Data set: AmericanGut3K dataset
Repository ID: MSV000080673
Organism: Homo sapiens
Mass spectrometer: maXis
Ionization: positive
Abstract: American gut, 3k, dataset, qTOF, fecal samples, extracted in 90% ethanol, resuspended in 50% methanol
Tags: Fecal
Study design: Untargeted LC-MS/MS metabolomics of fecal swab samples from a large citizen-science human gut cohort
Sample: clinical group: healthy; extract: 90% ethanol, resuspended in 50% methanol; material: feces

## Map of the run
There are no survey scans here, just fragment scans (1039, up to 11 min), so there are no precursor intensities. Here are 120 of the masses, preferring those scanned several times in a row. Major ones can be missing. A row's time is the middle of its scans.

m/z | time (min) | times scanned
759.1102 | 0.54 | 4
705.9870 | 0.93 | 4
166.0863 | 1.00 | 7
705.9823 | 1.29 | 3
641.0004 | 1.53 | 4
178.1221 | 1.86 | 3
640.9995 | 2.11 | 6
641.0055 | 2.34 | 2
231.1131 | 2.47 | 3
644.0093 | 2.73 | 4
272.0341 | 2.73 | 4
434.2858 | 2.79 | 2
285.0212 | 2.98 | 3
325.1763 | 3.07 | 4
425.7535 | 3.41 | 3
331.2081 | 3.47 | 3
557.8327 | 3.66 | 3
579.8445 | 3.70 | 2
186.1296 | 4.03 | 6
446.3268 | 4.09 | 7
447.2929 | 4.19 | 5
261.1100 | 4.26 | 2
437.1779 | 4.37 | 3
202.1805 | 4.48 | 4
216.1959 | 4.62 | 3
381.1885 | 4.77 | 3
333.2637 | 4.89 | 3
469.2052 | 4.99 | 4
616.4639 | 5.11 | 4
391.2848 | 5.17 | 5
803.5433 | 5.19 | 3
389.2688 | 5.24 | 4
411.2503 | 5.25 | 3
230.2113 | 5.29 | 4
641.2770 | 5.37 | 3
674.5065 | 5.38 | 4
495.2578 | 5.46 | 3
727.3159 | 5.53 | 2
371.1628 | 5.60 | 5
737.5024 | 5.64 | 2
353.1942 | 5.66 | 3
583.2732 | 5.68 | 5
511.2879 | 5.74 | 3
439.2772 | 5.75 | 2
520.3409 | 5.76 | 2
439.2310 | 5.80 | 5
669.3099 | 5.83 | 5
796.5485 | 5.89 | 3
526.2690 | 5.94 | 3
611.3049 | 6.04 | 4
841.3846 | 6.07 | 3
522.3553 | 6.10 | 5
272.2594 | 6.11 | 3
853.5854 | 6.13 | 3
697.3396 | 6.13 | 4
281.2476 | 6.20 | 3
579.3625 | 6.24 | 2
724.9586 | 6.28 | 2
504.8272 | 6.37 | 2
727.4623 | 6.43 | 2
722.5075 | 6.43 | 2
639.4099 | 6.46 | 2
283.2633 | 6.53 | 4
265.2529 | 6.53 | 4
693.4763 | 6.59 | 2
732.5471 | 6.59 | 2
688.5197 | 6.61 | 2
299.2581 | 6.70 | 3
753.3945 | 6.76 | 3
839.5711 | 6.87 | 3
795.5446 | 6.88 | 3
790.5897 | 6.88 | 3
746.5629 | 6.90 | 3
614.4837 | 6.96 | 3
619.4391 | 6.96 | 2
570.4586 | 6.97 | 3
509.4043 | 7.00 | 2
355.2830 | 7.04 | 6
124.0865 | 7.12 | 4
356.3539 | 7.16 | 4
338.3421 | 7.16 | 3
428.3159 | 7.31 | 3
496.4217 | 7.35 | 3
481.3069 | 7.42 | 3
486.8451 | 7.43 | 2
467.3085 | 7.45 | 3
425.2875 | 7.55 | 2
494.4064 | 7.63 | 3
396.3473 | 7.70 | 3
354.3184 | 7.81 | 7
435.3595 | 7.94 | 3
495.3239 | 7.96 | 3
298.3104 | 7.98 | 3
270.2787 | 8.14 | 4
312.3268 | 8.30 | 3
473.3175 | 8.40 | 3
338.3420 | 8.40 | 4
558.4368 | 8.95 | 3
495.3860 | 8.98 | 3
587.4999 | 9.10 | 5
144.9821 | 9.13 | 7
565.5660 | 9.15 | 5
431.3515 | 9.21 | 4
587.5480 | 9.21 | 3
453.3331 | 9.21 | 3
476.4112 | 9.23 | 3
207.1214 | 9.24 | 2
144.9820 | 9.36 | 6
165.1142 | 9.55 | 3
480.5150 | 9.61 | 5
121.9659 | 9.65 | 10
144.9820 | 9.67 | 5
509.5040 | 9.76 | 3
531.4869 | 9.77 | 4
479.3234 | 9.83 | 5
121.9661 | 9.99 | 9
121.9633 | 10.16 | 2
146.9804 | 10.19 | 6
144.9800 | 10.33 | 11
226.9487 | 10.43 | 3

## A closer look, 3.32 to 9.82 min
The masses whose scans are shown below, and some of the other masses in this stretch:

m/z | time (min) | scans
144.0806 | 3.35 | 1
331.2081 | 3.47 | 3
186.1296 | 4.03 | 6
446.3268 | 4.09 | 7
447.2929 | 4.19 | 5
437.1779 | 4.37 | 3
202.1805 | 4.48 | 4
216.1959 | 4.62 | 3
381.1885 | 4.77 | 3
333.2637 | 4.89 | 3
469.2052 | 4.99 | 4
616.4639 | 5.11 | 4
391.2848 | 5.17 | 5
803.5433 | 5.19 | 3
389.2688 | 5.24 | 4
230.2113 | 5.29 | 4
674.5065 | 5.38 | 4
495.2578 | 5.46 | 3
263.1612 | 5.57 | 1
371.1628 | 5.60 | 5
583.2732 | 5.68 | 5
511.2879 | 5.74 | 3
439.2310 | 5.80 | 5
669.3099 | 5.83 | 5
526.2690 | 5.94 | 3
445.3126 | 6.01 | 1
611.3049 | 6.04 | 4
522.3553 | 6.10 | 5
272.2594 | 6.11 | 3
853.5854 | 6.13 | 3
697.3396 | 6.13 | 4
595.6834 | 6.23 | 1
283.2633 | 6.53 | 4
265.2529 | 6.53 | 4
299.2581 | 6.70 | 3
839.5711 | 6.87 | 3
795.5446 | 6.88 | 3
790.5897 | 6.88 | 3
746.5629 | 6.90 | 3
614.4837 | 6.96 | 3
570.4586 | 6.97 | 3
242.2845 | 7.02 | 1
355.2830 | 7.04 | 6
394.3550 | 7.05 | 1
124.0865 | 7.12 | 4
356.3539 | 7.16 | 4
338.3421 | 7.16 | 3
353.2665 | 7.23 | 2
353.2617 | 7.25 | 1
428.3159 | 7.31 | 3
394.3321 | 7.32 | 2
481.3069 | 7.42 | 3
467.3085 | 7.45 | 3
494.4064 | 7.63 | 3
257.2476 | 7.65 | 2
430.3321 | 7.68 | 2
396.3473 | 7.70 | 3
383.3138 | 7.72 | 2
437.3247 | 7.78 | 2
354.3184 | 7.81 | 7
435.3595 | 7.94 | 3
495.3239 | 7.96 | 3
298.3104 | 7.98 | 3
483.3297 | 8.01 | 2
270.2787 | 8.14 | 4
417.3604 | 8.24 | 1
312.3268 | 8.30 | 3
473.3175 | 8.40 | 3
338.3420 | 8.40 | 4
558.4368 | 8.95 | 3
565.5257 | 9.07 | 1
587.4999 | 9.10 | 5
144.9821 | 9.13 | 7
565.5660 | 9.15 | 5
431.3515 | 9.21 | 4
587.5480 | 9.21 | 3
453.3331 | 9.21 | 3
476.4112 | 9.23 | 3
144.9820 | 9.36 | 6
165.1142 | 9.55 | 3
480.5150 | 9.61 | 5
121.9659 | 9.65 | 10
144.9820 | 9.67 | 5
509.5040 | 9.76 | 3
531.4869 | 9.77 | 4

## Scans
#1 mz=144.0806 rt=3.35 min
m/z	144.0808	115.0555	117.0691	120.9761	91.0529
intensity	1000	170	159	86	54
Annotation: Ion formula C10H10N+; adduct and structure open. May be an in-source fragment.

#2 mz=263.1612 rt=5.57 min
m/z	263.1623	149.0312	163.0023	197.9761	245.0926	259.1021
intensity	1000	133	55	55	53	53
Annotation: Ion formula probably C14H24NaO3+. Another ion of the same compound would help confirm this.

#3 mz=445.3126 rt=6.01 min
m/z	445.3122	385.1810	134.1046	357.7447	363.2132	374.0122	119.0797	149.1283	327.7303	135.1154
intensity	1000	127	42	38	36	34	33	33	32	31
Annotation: Ion formula C22H46NaO7+; adduct and structure open. Another ion of the same compound would help confirm this.

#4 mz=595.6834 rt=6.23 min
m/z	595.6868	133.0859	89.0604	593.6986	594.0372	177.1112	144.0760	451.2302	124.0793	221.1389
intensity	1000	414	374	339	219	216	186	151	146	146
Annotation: Low-mass fragments fit 144.0760 C5H10N3O2+, 133.0859 C6H13O3+, 89.0604 C4H9O2+. Commonly read as 133.0859 (polyethylene glycol unit), 89.0604 (polyethylene glycol unit), though other structures fit.

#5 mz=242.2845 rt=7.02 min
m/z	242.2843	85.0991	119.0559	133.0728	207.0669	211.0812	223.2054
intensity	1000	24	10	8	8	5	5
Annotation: Ion formula C16H36N+; adduct and structure open.

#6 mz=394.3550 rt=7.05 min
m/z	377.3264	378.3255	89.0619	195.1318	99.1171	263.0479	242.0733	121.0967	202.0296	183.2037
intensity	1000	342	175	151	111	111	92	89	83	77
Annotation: Ion formula probably C21H48NO5+. A better scan would help confirm this. (p = 0.72).
Chance of each structure for C21H44O5 [M+NH4]+:
  2-[2-[2-(2-tridecoxyethoxy)ethoxy]ethoxy]ethanol, CCCCCCCCCCCCCOCCOCCOCCOCCO, p=0.15
  2-[2-[2-[2-(11-methyldodecoxy)ethoxy]ethoxy]ethoxy]ethanol, CC(C)CCCCCCCCCCOCCOCCOCCOCCO, p=0.07
  none of these, p=0.78
Peaks:
  m/z 99.1171 C7H15+
  m/z 377.3264 C21H45O5+ (NH3 lost)

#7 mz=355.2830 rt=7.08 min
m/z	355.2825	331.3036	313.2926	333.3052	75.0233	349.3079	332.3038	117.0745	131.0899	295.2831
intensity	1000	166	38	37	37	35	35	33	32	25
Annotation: Unassigned.

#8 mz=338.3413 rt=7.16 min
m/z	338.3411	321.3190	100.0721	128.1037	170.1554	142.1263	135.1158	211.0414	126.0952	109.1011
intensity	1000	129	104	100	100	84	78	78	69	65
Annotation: Ion formula C22H44NO+; adduct and structure open.

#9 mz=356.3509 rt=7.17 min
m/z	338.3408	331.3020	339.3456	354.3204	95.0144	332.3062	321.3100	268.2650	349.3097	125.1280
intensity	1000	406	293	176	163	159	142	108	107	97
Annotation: Ion formula C22H46NO2+; adduct and structure open. Some main peaks are unassigned, so the spectrum may be mixed.

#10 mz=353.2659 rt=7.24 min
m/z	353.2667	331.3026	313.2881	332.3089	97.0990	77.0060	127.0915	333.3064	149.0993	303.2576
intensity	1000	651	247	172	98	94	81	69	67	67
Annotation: Ion formula C19H38NaO4+; adduct and structure open. Another ion of the same compound would help confirm this. Some main peaks are unassigned, so the spectrum may be mixed.

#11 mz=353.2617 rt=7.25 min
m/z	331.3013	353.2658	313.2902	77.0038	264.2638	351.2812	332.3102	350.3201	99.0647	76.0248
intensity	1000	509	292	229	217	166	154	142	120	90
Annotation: No annotation.

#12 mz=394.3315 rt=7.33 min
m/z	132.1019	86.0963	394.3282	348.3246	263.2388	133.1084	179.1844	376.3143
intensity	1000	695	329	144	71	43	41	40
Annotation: Ion C24H44NO3+, likely [M+H]+ of C24H43NO3; structure open. (p = 0.82). Class: Carboxylic acids and derivatives. A better scan would help confirm this.
Peaks:
  m/z 86.0963 C5H12N+
  m/z 132.1019 C6H14NO2+
  m/z 348.3246 C23H42NO+ (CH2O2 lost)
  m/z 394.3282 precursor

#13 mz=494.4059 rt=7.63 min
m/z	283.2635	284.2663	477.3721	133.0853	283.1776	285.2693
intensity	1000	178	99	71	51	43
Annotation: Ion formula C26H56NO7+; adduct and structure open. Some main peaks are unassigned, so the spectrum may be mixed.

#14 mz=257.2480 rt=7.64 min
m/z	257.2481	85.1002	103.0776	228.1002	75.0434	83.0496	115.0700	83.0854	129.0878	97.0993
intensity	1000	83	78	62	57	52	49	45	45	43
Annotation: Ion C16H33O2+, likely [M+H]+ of C16H32O2; structure open.

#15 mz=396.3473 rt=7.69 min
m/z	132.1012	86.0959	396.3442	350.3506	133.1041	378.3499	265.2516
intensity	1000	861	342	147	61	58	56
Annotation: Ion C24H46NO3+, likely [M+H]+ of C24H45NO3; structure open. (p = 0.95). Class: Carboxylic acids and derivatives.
Peaks:
  m/z 86.0959 C5H12N+
  m/z 132.1012 C6H14NO2+
  m/z 265.2516 C18H33O+ (C6H13NO2 lost)

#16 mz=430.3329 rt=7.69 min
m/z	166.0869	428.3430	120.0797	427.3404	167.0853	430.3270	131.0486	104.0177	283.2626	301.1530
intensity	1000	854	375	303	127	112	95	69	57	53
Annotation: A weak lead: FA 18:1 amide of phenylalanine, C27H43NO3, [M+H]+. (p = 0.58).
Peaks:
  m/z 120.0797 C8H10N+
  m/z 131.0486 C9H7O+
  m/z 166.0869 C9H12NO2+
  m/z 167.0853 C13H11+
  m/z 283.2626 C18H35O2+ (C9H9NO lost)
  m/z 430.3270 precursor

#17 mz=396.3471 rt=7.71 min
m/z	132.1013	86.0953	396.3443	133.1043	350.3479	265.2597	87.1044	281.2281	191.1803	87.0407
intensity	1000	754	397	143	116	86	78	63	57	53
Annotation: Likely the lipid FA 18:1 amide of leucine (C24H45NO3, [M+H]+). A better scan would help confirm this. (p = 0.71).
Peaks:
  m/z 86.0953 C5H12N+
  m/z 132.1013 C6H14NO2+
  m/z 396.3443 precursor

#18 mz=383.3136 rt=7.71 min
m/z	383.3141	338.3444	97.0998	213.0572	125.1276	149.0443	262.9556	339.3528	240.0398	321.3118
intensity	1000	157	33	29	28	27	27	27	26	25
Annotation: Ion formula probably C21H44NaO4+. Another ion of the same compound would help confirm this.

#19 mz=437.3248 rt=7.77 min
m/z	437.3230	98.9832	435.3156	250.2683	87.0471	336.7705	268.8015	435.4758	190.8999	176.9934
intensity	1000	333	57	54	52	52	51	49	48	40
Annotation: Ion formula probably C24H46NaO5+. Another ion of the same compound would help confirm this.

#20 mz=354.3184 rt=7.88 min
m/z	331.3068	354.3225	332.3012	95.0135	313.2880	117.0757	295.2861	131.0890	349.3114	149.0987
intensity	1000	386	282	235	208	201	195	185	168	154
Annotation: Low-mass fragments fit 95.0135 C5H3O2+.

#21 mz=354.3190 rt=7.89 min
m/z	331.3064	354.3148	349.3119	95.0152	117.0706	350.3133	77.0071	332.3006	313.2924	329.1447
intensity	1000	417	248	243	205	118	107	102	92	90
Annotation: Low-mass fragments fit 117.0706 C9H9+.

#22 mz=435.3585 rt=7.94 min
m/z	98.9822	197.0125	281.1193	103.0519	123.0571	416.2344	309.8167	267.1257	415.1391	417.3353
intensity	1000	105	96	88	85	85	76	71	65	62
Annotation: Ion formula C24H52O4P+; adduct and structure open. A better scan would help confirm this. Some main peaks are unassigned, so the spectrum may be mixed.

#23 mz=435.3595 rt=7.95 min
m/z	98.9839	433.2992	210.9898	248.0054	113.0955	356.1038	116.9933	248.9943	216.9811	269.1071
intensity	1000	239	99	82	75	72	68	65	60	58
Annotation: Tentatively Tris(2-ethylhexyl)phosphate, CCCCC(CC)COP(=O)(OCC(CC)CCCC)OCC(CC)CCCC (C24H51O4P, [M+H]+). (p = 0.62). Class: Organic phosphoric acids and derivatives.
Chance of each structure for C24H51O4P [M+H]+:
  Tris(2-ethylhexyl)phosphate, CCCCC(CC)COP(=O)(OCC(CC)CCCC)OCC(CC)CCCC, p=0.62
  dodecyl dihexyl phosphate, CCCCCCCCCCCCOP(=O)(OCCCCCC)OCCCCCC, p=0.05
  none of these, p=0.33
Peaks:
  m/z 98.9839 H4O4P+
  m/z 113.0955 C7H13O+

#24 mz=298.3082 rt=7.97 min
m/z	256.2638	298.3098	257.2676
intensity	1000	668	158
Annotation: Ion C19H40NO+, likely [M+H]+ of C19H39NO; structure open. (p = 0.88).
Peaks:
  m/z 256.2638 C16H34NO+ (C3H6 lost)
  m/z 298.3098 precursor

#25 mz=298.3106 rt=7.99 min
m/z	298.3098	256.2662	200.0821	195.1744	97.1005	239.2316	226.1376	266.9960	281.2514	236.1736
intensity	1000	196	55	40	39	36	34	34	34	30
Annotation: Ion formula probably C19H40NO+.

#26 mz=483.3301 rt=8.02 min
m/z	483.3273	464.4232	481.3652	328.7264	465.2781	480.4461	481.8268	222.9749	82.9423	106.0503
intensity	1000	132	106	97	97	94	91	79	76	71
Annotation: Ion formula probably C25H48NaO7+. Another ion of the same compound would help confirm this.

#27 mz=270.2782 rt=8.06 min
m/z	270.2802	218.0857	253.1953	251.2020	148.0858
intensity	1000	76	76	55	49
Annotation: Ion formula probably C17H36NO+. A better scan would help confirm this.

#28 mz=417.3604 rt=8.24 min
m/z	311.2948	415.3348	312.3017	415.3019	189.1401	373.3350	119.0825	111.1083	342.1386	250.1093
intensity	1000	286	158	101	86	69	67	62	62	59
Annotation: Ion formula probably C24H49O5+. A better scan would help confirm this. (p = 0.67).
Chance of each structure for C24H48O5 [M+H]+:
  2-[2-(2-hydroxyethoxy)ethoxy]ethyl octadecanoate, CCCCCCCCCCCCCCCCCC(=O)OCCOCCOCCO, p=0.26
  2-[2-(2-hydroxyethoxy)ethoxy]ethyl 16-methylheptadecanoate, CC(C)CCCCCCCCCCCCCCC(=O)OCCOCCOCCO, p=0.15
  none of these, p=0.59
Peaks:
  m/z 311.2948 C20H39O2+ (C4H10O3 lost)

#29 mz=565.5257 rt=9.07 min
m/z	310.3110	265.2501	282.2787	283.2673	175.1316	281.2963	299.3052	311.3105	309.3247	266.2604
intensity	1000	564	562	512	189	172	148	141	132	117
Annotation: Possibly a dimer of the ion at 283.2673.

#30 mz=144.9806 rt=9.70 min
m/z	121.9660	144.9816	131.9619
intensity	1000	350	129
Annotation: Likely inorganic or metal-containing ion. (p = 0.80)

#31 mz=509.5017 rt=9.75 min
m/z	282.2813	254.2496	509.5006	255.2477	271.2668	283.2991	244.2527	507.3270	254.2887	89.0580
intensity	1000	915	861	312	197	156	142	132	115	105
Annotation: Ion formula probably C32H65N2O2+. A better scan would help confirm this.

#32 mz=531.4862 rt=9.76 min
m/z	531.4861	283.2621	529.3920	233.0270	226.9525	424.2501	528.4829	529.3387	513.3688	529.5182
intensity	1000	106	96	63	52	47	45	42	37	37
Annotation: Ion formula probably C32H64N2NaO2+. Another ion of the same compound would help confirm this.

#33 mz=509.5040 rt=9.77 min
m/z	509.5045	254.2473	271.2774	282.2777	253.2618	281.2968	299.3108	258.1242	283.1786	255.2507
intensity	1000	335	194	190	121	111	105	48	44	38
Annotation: Ion formula probably C32H65N2O2+. A better scan would help confirm this. (p = 0.78).
Chance of each structure for C32H64N2O2 [M+H]+:
  N-[2-(tetradecanoylamino)ethyl]hexadecanamide, CCCCCCCCCCCCCCCC(=O)NCCNC(=O)CCCCCCCCCCCCC, p=0.11
  N-[4-(tetradecanoylamino)butyl]tetradecanamide, CCCCCCCCCCCCCC(=O)NCCCCNC(=O)CCCCCCCCCCCCC, p=0.03
  none of these, p=0.86
Peaks:
  m/z 253.2618 C16H33N2+
  m/z 254.2473 C16H32NO+
  m/z 282.2777 C18H36NO+
  m/z 509.5045 precursor

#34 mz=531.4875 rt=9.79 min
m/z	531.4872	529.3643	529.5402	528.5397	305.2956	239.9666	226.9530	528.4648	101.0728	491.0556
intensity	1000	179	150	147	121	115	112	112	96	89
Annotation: Ion formula probably C32H64N2NaO2+. Another ion of the same compound would help confirm this.

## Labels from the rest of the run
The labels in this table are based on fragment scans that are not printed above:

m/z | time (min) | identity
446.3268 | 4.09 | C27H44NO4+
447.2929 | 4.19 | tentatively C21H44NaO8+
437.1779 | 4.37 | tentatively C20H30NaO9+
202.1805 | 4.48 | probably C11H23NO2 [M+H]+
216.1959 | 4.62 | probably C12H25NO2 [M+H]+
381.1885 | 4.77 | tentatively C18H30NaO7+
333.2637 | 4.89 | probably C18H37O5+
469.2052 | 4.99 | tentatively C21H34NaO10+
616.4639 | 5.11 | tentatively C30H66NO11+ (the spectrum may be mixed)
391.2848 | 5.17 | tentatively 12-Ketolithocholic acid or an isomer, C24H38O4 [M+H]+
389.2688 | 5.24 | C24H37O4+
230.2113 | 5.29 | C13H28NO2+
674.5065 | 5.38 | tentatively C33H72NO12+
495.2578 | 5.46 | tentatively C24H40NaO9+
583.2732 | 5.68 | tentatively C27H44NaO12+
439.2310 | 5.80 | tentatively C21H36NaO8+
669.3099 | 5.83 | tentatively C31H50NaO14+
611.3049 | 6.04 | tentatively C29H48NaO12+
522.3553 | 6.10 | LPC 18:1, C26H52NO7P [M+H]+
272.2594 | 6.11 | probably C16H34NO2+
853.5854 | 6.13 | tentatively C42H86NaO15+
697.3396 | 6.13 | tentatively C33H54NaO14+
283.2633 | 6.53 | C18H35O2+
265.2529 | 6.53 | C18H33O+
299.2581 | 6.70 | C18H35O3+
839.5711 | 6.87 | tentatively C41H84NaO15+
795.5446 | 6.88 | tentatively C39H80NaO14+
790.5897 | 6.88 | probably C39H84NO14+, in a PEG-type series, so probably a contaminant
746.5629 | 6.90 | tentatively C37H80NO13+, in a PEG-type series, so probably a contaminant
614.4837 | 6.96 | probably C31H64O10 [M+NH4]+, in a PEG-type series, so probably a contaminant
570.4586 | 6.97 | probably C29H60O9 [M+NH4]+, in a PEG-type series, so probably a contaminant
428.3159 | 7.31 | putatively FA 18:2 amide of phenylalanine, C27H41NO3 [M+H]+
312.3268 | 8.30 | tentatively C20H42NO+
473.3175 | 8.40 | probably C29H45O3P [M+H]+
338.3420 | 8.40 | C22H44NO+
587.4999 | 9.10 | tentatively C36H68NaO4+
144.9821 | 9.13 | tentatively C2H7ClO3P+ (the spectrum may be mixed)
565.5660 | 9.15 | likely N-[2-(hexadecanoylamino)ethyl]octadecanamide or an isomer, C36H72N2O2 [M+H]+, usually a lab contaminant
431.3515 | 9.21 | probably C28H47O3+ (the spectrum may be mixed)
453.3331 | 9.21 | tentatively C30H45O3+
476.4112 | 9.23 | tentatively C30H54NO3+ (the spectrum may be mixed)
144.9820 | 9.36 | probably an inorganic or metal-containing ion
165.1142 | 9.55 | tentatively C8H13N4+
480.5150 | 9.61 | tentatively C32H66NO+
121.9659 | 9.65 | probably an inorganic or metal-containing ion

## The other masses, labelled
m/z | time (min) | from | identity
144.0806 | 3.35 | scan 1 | probably C10H10N+
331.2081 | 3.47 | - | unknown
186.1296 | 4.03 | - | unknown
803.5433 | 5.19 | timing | probably [2M+Na]+ of the molecule that gives 391.2848 (tentatively 12-Ketolithocholic acid or an isomer)
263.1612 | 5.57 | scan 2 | tentatively C14H24NaO3+
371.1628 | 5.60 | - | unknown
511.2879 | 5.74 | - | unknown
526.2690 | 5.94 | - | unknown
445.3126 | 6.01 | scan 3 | probably C22H46NaO7+
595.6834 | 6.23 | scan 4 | unknown
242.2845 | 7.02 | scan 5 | probably C16H36N+
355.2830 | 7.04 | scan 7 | unknown
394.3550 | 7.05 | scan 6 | tentatively C21H48NO5+
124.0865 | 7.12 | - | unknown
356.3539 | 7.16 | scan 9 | probably C22H46NO2+ (the spectrum may be mixed)
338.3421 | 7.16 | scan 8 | probably C22H44NO+
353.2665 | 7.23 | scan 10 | probably C19H38NaO4+ (the spectrum may be mixed)
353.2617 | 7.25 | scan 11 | unknown
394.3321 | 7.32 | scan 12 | probably C24H43NO3 [M+H]+
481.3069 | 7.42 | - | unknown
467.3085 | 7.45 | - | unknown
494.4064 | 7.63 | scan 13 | probably C26H56NO7+ (the spectrum may be mixed)
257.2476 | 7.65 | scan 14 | probably C16H32O2 [M+H]+
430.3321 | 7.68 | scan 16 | tentatively FA 18:1 amide of phenylalanine, C27H43NO3 [M+H]+
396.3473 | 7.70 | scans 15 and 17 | likely FA 18:1 amide of leucine, C24H45NO3 [M+H]+
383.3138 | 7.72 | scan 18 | tentatively C21H44NaO4+
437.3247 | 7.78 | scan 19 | tentatively C24H46NaO5+
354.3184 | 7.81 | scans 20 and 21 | unknown
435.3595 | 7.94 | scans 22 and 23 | tentatively Tris(2-ethylhexyl)phosphate, C24H51O4P [M+H]+, usually a lab contaminant
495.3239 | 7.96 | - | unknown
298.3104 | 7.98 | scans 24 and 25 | probably C19H39NO [M+H]+
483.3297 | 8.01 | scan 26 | tentatively C25H48NaO7+
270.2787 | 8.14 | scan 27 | tentatively C17H36NO+
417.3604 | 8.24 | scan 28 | tentatively C24H49O5+
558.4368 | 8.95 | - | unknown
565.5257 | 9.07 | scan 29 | unknown
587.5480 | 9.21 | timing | probably [M+Na]+ of the molecule that gives 565.5660 (likely N-[2-(hexadecanoylamino)ethyl]octadecanamide or an isomer), usually a lab contaminant
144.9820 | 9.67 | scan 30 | probably an inorganic or metal-containing ion
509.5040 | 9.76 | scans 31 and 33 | tentatively C32H65N2O2+
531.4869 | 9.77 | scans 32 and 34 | tentatively C32H64N2NaO2+

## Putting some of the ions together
- At 5.17 min, 2 masses probably come from one molecule, tentatively 12-Ketolithocholic acid or an isomer (C24H38O4): 391.2848 [M+H]+ and 803.5433 [2M+Na]+.
- At 9.15 min, 2 masses probably come from one molecule, likely N-[2-(hexadecanoylamino)ethyl]octadecanamide or an isomer (C36H72N2O2), usually a lab contaminant: 565.5660 [M+H]+ and 587.5480 [M+Na]+.